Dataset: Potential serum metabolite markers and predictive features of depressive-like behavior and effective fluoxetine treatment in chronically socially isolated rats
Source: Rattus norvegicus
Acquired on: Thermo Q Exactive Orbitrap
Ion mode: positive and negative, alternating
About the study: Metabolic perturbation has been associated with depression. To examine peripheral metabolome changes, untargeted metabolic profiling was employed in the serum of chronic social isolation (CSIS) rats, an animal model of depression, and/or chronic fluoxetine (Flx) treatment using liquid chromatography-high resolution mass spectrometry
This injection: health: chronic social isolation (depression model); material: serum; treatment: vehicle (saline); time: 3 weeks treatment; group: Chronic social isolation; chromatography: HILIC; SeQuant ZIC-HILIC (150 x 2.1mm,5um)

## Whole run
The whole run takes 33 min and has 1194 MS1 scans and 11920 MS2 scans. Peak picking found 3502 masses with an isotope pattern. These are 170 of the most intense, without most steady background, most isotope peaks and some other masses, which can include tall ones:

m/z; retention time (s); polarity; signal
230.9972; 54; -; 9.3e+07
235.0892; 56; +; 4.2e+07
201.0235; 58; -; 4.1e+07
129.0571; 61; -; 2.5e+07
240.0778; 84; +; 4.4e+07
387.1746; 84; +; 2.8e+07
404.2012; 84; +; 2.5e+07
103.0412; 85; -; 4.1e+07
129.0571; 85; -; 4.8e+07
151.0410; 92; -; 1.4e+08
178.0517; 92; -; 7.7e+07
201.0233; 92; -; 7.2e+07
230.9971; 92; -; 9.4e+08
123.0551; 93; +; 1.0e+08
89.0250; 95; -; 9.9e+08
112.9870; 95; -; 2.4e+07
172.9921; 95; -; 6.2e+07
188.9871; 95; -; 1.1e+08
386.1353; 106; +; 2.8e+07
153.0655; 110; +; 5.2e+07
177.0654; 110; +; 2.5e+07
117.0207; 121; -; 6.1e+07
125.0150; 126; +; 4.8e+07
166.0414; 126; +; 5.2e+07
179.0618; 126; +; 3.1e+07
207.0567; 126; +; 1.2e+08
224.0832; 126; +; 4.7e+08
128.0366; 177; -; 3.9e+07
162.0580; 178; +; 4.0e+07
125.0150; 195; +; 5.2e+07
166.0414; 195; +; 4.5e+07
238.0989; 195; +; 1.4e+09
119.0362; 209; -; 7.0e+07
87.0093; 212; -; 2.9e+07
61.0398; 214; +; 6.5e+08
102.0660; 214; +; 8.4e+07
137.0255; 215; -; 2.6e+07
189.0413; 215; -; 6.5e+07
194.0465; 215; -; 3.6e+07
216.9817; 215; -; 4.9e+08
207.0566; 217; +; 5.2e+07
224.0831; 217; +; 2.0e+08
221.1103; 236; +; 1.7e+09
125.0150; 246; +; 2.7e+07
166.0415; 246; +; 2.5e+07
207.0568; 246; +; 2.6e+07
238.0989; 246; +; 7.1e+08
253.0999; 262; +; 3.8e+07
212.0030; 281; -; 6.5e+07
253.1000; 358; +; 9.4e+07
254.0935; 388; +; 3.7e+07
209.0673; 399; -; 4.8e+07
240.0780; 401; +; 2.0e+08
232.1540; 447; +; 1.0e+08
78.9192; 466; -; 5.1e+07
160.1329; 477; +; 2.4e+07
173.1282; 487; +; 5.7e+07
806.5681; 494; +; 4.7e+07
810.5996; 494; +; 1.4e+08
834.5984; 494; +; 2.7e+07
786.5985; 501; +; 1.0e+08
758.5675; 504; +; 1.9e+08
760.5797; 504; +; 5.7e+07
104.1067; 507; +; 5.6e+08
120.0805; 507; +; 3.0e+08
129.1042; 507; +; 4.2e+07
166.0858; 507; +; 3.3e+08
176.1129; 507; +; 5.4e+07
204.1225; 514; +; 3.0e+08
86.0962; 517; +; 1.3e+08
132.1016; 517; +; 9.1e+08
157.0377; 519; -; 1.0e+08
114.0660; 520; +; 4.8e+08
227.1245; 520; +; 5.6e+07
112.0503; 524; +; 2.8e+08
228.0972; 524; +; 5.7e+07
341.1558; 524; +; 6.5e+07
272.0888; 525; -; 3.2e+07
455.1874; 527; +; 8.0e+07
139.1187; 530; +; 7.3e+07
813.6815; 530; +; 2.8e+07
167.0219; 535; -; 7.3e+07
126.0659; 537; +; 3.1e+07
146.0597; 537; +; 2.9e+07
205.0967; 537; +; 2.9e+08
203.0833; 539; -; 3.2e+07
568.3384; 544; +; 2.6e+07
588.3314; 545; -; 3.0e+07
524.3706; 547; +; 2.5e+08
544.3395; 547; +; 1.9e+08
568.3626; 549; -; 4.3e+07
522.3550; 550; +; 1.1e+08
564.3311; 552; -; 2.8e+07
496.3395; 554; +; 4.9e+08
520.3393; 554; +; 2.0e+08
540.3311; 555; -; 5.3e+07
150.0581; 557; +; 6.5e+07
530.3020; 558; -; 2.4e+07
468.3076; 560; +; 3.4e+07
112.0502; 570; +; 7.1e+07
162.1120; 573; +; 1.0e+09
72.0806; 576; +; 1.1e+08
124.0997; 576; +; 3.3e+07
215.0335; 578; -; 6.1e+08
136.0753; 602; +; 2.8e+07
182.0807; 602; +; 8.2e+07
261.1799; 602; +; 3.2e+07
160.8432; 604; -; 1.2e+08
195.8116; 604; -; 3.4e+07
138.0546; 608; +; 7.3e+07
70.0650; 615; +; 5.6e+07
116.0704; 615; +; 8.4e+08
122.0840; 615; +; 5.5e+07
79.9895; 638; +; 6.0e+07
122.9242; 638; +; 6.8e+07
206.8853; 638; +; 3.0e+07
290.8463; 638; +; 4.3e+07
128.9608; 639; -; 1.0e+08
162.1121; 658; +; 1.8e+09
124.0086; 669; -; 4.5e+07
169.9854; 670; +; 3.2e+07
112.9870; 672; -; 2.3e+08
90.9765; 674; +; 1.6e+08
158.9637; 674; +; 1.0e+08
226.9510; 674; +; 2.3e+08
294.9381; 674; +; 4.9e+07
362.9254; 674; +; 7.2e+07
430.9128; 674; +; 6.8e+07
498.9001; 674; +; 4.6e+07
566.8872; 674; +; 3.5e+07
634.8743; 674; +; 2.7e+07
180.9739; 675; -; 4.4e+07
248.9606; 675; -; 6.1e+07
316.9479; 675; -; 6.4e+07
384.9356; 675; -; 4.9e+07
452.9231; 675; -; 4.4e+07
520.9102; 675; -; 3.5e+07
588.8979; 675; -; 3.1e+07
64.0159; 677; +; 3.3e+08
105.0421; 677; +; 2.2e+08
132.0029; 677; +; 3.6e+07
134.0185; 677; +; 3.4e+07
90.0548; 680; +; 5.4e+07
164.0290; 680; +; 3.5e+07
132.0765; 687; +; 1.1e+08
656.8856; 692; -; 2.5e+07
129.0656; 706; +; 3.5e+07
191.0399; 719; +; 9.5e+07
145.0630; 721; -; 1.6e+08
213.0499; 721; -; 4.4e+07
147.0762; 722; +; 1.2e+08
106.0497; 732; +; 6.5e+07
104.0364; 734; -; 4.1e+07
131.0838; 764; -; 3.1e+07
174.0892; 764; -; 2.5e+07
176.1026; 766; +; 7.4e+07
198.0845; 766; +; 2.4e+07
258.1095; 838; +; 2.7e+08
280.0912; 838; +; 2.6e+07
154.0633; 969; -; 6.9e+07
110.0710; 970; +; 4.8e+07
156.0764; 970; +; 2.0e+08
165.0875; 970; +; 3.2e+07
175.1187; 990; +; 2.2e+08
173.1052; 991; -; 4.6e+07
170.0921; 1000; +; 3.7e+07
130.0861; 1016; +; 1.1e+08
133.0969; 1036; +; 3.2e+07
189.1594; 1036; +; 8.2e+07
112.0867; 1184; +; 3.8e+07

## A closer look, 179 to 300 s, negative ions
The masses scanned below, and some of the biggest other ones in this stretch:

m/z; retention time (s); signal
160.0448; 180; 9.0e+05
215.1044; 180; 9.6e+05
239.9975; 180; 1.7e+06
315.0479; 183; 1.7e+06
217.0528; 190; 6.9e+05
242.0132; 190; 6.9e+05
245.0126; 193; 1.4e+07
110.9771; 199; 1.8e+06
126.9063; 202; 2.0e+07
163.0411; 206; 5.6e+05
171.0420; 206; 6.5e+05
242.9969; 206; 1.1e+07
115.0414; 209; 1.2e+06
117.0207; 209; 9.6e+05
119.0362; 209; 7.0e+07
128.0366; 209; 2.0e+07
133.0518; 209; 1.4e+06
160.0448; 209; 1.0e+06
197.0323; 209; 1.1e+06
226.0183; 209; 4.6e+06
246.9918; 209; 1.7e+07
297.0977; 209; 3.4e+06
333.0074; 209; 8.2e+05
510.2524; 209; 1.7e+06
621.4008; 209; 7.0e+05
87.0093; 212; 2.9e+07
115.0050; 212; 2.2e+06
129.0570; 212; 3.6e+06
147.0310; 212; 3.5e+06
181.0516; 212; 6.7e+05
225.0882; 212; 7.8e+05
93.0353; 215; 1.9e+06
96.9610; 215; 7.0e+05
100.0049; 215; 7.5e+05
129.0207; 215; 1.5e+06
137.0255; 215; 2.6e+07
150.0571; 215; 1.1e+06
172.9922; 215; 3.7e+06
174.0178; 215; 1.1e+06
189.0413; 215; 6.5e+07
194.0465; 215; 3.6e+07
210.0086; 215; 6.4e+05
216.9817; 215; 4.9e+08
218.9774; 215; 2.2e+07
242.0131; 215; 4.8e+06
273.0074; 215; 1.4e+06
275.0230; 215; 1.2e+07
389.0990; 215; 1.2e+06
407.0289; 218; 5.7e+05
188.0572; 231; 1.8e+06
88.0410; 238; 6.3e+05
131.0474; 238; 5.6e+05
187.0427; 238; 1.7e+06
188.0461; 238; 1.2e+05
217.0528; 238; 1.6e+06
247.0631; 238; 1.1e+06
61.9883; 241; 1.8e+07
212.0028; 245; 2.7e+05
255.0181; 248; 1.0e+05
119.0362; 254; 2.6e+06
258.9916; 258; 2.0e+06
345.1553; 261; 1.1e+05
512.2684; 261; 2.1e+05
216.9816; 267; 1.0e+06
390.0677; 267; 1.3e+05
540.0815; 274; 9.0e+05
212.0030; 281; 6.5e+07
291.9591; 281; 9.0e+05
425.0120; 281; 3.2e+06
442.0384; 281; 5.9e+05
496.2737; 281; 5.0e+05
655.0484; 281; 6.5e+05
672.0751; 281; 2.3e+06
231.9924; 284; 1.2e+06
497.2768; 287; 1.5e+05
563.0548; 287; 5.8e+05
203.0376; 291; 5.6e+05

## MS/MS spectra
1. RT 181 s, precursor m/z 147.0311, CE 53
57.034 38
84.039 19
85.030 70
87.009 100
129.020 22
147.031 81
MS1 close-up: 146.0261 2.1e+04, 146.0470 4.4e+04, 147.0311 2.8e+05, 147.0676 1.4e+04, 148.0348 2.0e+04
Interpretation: Fragment formulas: 87.009 C3H3O3-, 85.030 C4H5O2-, 57.034 C3H5O-. Ion formula C5H7O5-; adduct and structure open. (p = 0.92)

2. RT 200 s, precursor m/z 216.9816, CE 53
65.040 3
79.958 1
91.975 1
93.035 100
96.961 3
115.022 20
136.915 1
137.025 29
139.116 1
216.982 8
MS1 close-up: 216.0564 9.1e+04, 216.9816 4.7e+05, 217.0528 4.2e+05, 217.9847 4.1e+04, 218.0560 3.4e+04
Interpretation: Assigned ions: 137.025 C7H5O3-, 93.035 C6H5O-. Ion formula probably C7H5O6S-. (p = 0.82) Class: Organic sulfuric acids and derivatives.

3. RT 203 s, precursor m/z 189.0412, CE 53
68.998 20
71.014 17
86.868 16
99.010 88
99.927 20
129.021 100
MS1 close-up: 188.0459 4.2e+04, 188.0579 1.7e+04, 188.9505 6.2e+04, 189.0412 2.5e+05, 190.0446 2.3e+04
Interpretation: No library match. No formula scored well. Mass differences fit C2H4O2 to 129.021.

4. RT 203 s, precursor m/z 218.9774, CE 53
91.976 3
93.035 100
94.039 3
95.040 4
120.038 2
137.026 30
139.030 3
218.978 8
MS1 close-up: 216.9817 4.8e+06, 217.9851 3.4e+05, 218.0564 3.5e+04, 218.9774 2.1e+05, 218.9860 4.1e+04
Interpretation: Ion formula probably C7H5O6S-. What was isolated is the M+2 isotope of that ion. (p = 0.78)

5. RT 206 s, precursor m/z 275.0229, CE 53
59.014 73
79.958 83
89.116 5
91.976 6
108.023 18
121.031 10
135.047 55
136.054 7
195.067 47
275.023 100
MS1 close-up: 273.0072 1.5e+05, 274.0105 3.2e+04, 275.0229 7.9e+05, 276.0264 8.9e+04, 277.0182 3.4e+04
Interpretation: Level 2: Dihydro-ferulic acid sulfate | C10H12O7S | [M-H]- | COc1cc(CCC(=O)O)ccc1OS(=O)(=O)O. Belongs to Phenylpropanoic acids.

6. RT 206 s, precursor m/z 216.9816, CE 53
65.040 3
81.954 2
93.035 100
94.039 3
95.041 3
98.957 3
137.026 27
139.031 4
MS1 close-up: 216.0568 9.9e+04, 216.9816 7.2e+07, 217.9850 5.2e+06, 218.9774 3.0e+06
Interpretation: Assigned ions: 137.026 C7H5O3-, 93.035 C6H5O-. Ion formula probably C7H5O6S-. (p = 0.80). Class: Organic sulfuric acids and derivatives.
Candidates for C7H6O6S [M-H]-, with the chance of each:
- 4-Hydroxybenzoic acid sulfate, O=C(O)c1ccc(OS(=O)(=O)O)cc1: 0.11
- 3-Hydroxybenzoic acid sulfate, O=C(O)c1cccc(OS(=O)(=O)O)c1: 0.10
- other: 0.79

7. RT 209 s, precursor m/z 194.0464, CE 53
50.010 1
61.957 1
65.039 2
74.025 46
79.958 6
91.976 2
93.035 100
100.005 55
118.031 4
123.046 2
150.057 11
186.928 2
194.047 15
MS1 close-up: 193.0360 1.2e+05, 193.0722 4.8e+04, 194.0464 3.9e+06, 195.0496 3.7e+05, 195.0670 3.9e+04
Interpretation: Assigned product ions: 100.005 C3H2NO3-, 93.035 C6H5O-. Ion formula C9H8NO4-; adduct and structure open. (p = 1.00) Class: Carboxylic acids and derivatives.

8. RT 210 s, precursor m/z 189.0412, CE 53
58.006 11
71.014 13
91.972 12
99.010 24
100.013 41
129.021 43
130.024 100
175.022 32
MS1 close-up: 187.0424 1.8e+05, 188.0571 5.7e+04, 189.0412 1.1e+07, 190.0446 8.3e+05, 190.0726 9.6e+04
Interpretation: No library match. No formula scored well. Mass differences fit C2H4O2 to 129.021.

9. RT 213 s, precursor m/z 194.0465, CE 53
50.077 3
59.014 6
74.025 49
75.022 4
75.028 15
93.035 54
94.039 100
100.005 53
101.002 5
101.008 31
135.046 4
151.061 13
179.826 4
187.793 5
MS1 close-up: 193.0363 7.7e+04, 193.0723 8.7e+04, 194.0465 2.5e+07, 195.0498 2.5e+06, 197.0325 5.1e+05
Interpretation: Fragments: 100.005 C3H2NO3-, 93.035 C6H5O-, 74.025 C2H4NO2-. Ion formula C9H8NO4-; adduct and structure open. Much of the strong signal is not assigned to this ion.

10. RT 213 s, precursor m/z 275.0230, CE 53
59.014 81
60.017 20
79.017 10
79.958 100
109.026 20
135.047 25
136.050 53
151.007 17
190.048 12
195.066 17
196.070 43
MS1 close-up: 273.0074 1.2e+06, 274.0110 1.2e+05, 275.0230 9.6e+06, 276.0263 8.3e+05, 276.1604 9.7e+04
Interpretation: Fragment formulas: 151.007 C4H7O4S-, 59.014 C2H3O2-. [M-H]- of C10H12O7S; a weak lead is Dihydro-ferulic acid sulfate, COc1cc(CCC(=O)O)ccc1OS(=O)(=O)O or something close to it.

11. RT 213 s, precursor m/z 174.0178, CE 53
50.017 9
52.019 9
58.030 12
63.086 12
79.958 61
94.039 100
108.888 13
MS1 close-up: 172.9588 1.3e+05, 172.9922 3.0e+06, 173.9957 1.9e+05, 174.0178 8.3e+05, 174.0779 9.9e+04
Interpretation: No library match. No formula scored well.

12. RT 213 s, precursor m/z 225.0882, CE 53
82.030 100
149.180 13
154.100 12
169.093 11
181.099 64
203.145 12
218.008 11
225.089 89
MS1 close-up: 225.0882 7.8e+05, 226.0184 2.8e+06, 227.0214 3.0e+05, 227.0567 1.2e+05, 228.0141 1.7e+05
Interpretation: C10H13N2O4-; most likely C10H14N2O4 as [M-H]-. No structure assigned. (p = 0.87). Class: Carboxylic acids and derivatives. A better scan would help confirm this.
Candidates for C10H14N2O4 [M-H]-, with the chance of each:
- PyroGlu-Pro, O=C1CCC(C(=O)N2CCCC2C(=O)O)N1: 0.38
- O=C(O)C1CCC(=O)N1C(=O)C1CCCN1: 0.07
- CC1NC(C(=O)N2CCCC2C(=O)O)=CO1: 0.04
- Cc1ocnc1C(=O)NC(C(=O)O)C(C)C: 0.03
- Cc1coc(C(=O)NC(C(=O)O)C(C)C)n1: 0.03
- other: 0.45

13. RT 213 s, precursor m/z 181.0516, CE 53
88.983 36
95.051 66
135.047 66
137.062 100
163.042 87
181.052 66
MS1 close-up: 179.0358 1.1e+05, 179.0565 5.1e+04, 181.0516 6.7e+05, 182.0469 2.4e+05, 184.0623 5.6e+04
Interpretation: Ion formula probably C6H10FO5-. (p = 0.52)

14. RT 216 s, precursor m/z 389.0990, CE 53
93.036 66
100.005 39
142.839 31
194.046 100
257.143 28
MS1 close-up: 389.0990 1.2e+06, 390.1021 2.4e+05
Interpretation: Ion formula C18H17N2O8-; adduct and structure open. (p = 0.93) Class: Carboxylic acids and derivatives. Another ion of the same compound would help confirm this.

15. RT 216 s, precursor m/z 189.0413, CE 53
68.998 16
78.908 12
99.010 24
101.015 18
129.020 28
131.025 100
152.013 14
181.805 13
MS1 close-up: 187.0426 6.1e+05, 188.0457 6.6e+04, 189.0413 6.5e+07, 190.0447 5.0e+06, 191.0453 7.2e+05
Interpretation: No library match. Ranked ion formulas (unconfirmed): C8H5N4O2-, score 0.56. If right, neutral C8H6N4O2, [M-H]-. Mass differences fit C2H4O2 to 129.020.

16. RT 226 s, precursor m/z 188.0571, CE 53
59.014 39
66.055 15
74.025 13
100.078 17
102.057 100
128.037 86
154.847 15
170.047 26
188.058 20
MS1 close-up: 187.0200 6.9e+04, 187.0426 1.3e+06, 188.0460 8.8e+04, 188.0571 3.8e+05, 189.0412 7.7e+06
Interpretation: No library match. No formula scored well. Mass differences fit H2O to 170.047, C2H4O2 to 128.037, C3H2O3 to 102.057.

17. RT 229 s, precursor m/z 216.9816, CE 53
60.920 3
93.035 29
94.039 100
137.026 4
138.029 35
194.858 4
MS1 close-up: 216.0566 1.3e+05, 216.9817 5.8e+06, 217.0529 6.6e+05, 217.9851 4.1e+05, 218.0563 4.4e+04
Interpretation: Ion formula probably C7H5O6S-. A better scan would help confirm this. Much of the strong signal is not assigned to this ion.

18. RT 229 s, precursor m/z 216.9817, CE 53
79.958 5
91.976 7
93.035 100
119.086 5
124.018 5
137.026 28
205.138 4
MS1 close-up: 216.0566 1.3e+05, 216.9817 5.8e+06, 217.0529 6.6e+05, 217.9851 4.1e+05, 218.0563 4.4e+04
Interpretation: Ion formula probably C7H5O6S-. (p = 0.80). Class: Organic sulfuric acids and derivatives.
Candidates for C7H6O6S [M-H]-, with the chance of each:
- 4-Hydroxybenzoic acid sulfate, O=C(O)c1ccc(OS(=O)(=O)O)cc1: 0.11
- 3-Hydroxybenzoic acid sulfate, O=C(O)c1cccc(OS(=O)(=O)O)c1: 0.10
- other: 0.79

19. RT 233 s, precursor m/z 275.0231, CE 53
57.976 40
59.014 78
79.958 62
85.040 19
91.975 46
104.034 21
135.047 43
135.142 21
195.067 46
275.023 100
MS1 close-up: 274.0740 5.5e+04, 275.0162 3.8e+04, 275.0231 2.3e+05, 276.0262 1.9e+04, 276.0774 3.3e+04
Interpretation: Assigned ions: 195.067 C10H11O4-, 59.014 C2H3O2-. C10H11O7S-; most likely C10H12O7S as [M-H]-. No structure assigned. (p = 0.87).
Candidates for C10H12O7S [M-H]-, with the chance of each:
- Dihydro-ferulic acid sulfate, COc1cc(CCC(=O)O)ccc1OS(=O)(=O)O: 0.07
- COc1ccc(CCC(=O)O)cc1OS(=O)(=O)O: 0.03
- other: 0.90

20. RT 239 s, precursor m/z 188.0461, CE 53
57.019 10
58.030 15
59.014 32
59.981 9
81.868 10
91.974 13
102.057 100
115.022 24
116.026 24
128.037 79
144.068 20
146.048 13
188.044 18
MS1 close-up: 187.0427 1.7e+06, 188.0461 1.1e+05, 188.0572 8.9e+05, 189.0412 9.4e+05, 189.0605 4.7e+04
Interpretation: Ion formula probably C8H11O3S-. What was isolated is the M+1 isotope of that ion. The spectrum may be mixed.

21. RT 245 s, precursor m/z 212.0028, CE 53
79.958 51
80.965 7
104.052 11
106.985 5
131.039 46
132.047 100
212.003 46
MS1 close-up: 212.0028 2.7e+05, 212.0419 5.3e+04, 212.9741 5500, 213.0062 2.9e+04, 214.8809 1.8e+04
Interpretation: Assigned ions: 132.047 C8H6NO-, 104.052 C7H6N-, 80.965 HO3S-. Ion formula C8H6NO4S-; adduct and structure open. (p = 0.92)

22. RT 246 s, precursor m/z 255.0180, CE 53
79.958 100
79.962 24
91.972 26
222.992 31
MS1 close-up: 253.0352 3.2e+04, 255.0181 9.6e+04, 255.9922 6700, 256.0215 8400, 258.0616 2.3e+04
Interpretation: Reads as inorganic or metal-containing ion. (p = 0.65)

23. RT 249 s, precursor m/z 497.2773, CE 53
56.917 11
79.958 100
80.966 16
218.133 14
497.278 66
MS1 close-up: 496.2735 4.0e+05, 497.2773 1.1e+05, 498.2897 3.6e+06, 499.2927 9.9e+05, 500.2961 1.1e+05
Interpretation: Ion formula probably C26H42NO6S-. What was isolated is the M+1 isotope of that ion. (p = 0.64)

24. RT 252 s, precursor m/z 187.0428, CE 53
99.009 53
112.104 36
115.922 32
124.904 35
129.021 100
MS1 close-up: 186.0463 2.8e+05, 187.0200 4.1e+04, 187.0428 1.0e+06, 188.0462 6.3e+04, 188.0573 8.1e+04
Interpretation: Ion formula probably C8H11O3S-. A better scan would help confirm this. Much of the strong signal is not assigned to this ion.

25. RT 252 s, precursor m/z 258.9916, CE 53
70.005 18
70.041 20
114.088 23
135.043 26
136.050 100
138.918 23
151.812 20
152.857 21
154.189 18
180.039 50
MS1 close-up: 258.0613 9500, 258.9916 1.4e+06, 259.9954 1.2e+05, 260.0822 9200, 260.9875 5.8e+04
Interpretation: Ion formula C9H7O7S-; adduct and structure open. A better scan would help confirm this. Much of the strong signal is not assigned to this ion.

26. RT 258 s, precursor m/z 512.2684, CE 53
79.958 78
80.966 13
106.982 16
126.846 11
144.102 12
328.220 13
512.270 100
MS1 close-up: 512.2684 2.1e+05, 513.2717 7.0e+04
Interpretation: Fragments: 106.982 C2H3O3S-, 80.966 HO3S-. C26H42NO7S-; most likely C26H43NO7S as [M-H]-. No structure assigned. (p = 0.96). Class: Steroids and steroid derivatives.
Candidates for C26H43NO7S [M-H]-, with the chance of each:
- CC(C=CC(=O)NCCS(=O)(=O)O)C1CCC2C3C(O)C(O)C4CC(O)CCC4(C)C3CCC12C: 0.09
- CC(CCC(=O)NCCS(=O)(=O)O)C1CCC2C3C(O)C=C4CC(O)CCC4(C)C3CC(O)C12C (in silico): 0.04
- other: 0.87

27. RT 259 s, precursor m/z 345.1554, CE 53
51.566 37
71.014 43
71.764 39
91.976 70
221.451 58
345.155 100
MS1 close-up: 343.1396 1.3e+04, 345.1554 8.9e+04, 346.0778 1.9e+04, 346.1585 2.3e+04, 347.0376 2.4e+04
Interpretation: Ion formula probably C16H25O8-. A better scan would help confirm this.

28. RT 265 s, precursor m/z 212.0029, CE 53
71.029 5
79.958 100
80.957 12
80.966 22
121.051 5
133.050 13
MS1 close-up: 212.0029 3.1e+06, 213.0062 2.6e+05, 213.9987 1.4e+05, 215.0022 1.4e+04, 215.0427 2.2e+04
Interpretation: Reads as inorganic or metal-containing ion. (p = 0.80)

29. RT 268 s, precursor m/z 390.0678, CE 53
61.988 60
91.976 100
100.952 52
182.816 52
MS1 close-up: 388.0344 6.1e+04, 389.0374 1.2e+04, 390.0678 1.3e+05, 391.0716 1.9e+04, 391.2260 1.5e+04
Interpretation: Reads as inorganic or metal-containing ion. (p = 0.65)

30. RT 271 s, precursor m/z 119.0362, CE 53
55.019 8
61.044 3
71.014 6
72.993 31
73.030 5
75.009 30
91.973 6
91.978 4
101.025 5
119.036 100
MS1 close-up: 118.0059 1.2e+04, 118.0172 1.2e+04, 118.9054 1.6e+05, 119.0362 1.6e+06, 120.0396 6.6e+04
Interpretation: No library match. No formula scored well. Mass differences fit H2O to 101.025.

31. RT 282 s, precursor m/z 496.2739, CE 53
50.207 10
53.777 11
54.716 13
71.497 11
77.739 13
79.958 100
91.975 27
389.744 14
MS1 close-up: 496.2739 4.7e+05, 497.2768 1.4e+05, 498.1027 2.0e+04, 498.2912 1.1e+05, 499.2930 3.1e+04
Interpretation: Ion formula probably C26H42NO6S-. A better scan would help confirm this. (p = 0.81)

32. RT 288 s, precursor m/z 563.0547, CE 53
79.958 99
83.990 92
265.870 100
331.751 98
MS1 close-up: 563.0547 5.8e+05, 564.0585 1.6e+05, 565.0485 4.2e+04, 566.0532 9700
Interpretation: Reads as inorganic or metal-containing ion. (p = 0.65)

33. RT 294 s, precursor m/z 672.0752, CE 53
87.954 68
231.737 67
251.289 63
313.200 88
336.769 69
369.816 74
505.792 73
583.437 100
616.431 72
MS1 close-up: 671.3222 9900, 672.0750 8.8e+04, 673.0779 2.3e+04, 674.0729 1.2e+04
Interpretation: Reads as inorganic or metal-containing ion. A better scan would help confirm this. (p = 0.78)

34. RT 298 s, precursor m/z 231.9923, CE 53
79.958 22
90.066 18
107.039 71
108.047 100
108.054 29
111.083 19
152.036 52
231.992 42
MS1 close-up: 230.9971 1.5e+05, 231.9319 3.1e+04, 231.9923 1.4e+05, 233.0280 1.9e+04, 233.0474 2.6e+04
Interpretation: Fragments: 152.036 C7H6NO3-, 108.047 C6H6NO-. C7H6NO6S-; most likely C7H7NO6S as [M-H]-. No structure assigned. (p = 0.95).
Candidates for C7H7NO6S [M-H]-, with the chance of each:
- Nc1cc(C(=O)O)ccc1OS(=O)(=O)O (in silico): 0.06
- 3-amino-2-hydroxy-5-sulfobenzoic acid, Nc1cc(S(=O)(=O)O)cc(C(=O)O)c1O: 0.06
- Nc1ccc(C(=O)O)cc1OS(=O)(=O)O (in silico): 0.06
- other: 0.82

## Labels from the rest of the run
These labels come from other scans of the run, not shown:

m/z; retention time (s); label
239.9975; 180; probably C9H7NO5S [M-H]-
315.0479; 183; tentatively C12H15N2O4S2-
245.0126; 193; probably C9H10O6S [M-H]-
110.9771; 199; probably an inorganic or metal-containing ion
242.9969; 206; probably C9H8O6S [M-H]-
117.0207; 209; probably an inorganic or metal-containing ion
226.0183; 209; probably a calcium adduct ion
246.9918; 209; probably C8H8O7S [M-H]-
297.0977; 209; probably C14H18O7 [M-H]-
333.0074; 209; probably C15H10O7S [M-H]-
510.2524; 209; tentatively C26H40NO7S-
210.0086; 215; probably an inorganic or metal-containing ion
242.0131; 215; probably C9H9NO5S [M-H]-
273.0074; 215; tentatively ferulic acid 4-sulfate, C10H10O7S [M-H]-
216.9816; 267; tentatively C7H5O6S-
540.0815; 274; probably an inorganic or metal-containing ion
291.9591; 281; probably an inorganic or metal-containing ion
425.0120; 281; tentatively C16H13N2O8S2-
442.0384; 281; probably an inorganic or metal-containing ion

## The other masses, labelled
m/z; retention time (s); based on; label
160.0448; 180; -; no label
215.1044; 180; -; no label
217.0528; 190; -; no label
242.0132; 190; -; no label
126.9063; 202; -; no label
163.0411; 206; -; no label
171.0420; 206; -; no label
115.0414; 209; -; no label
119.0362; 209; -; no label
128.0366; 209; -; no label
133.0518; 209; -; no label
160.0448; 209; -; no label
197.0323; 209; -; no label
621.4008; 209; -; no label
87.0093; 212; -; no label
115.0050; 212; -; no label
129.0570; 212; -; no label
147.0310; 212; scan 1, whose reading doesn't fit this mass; no label
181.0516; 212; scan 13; tentatively C6H10FO5-
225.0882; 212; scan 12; probably C10H14N2O4 [M-H]-
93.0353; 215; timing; probably an in-source fragment of the molecule that gives 389.0990 (C18H17N2O8-)
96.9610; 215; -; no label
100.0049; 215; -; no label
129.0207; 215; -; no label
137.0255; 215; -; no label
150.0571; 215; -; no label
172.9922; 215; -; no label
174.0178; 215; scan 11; no label
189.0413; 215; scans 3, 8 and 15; no label
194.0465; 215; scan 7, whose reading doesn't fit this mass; no label
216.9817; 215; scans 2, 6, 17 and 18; tentatively C7H5O6S-
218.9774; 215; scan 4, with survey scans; probably an isotope peak of 216.9817
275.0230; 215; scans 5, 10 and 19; putatively Dihydro-ferulic acid sulfate, C10H12O7S [M-H]-
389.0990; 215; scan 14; probably C18H17N2O8-
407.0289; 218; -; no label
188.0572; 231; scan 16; no label
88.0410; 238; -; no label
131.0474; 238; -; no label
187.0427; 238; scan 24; tentatively C8H11O3S- (the spectrum may be mixed)
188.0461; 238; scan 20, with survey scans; probably an isotope peak of 187.0427
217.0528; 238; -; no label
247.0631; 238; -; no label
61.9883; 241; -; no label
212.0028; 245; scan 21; C8H6NO4S-
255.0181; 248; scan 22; probably an inorganic or metal-containing ion
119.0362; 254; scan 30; no label
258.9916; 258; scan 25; probably C9H7O7S- (the spectrum may be mixed)
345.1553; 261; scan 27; tentatively C16H25O8-
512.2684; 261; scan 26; probably C26H43NO7S [M-H]-
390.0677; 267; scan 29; probably an inorganic or metal-containing ion
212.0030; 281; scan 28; probably an inorganic or metal-containing ion
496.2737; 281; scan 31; tentatively C26H42NO6S-
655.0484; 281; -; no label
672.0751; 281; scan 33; probably an inorganic or metal-containing ion
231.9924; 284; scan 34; probably C7H7NO6S [M-H]-
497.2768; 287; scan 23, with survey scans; probably an isotope peak of 496.2737
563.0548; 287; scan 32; probably an inorganic or metal-containing ion
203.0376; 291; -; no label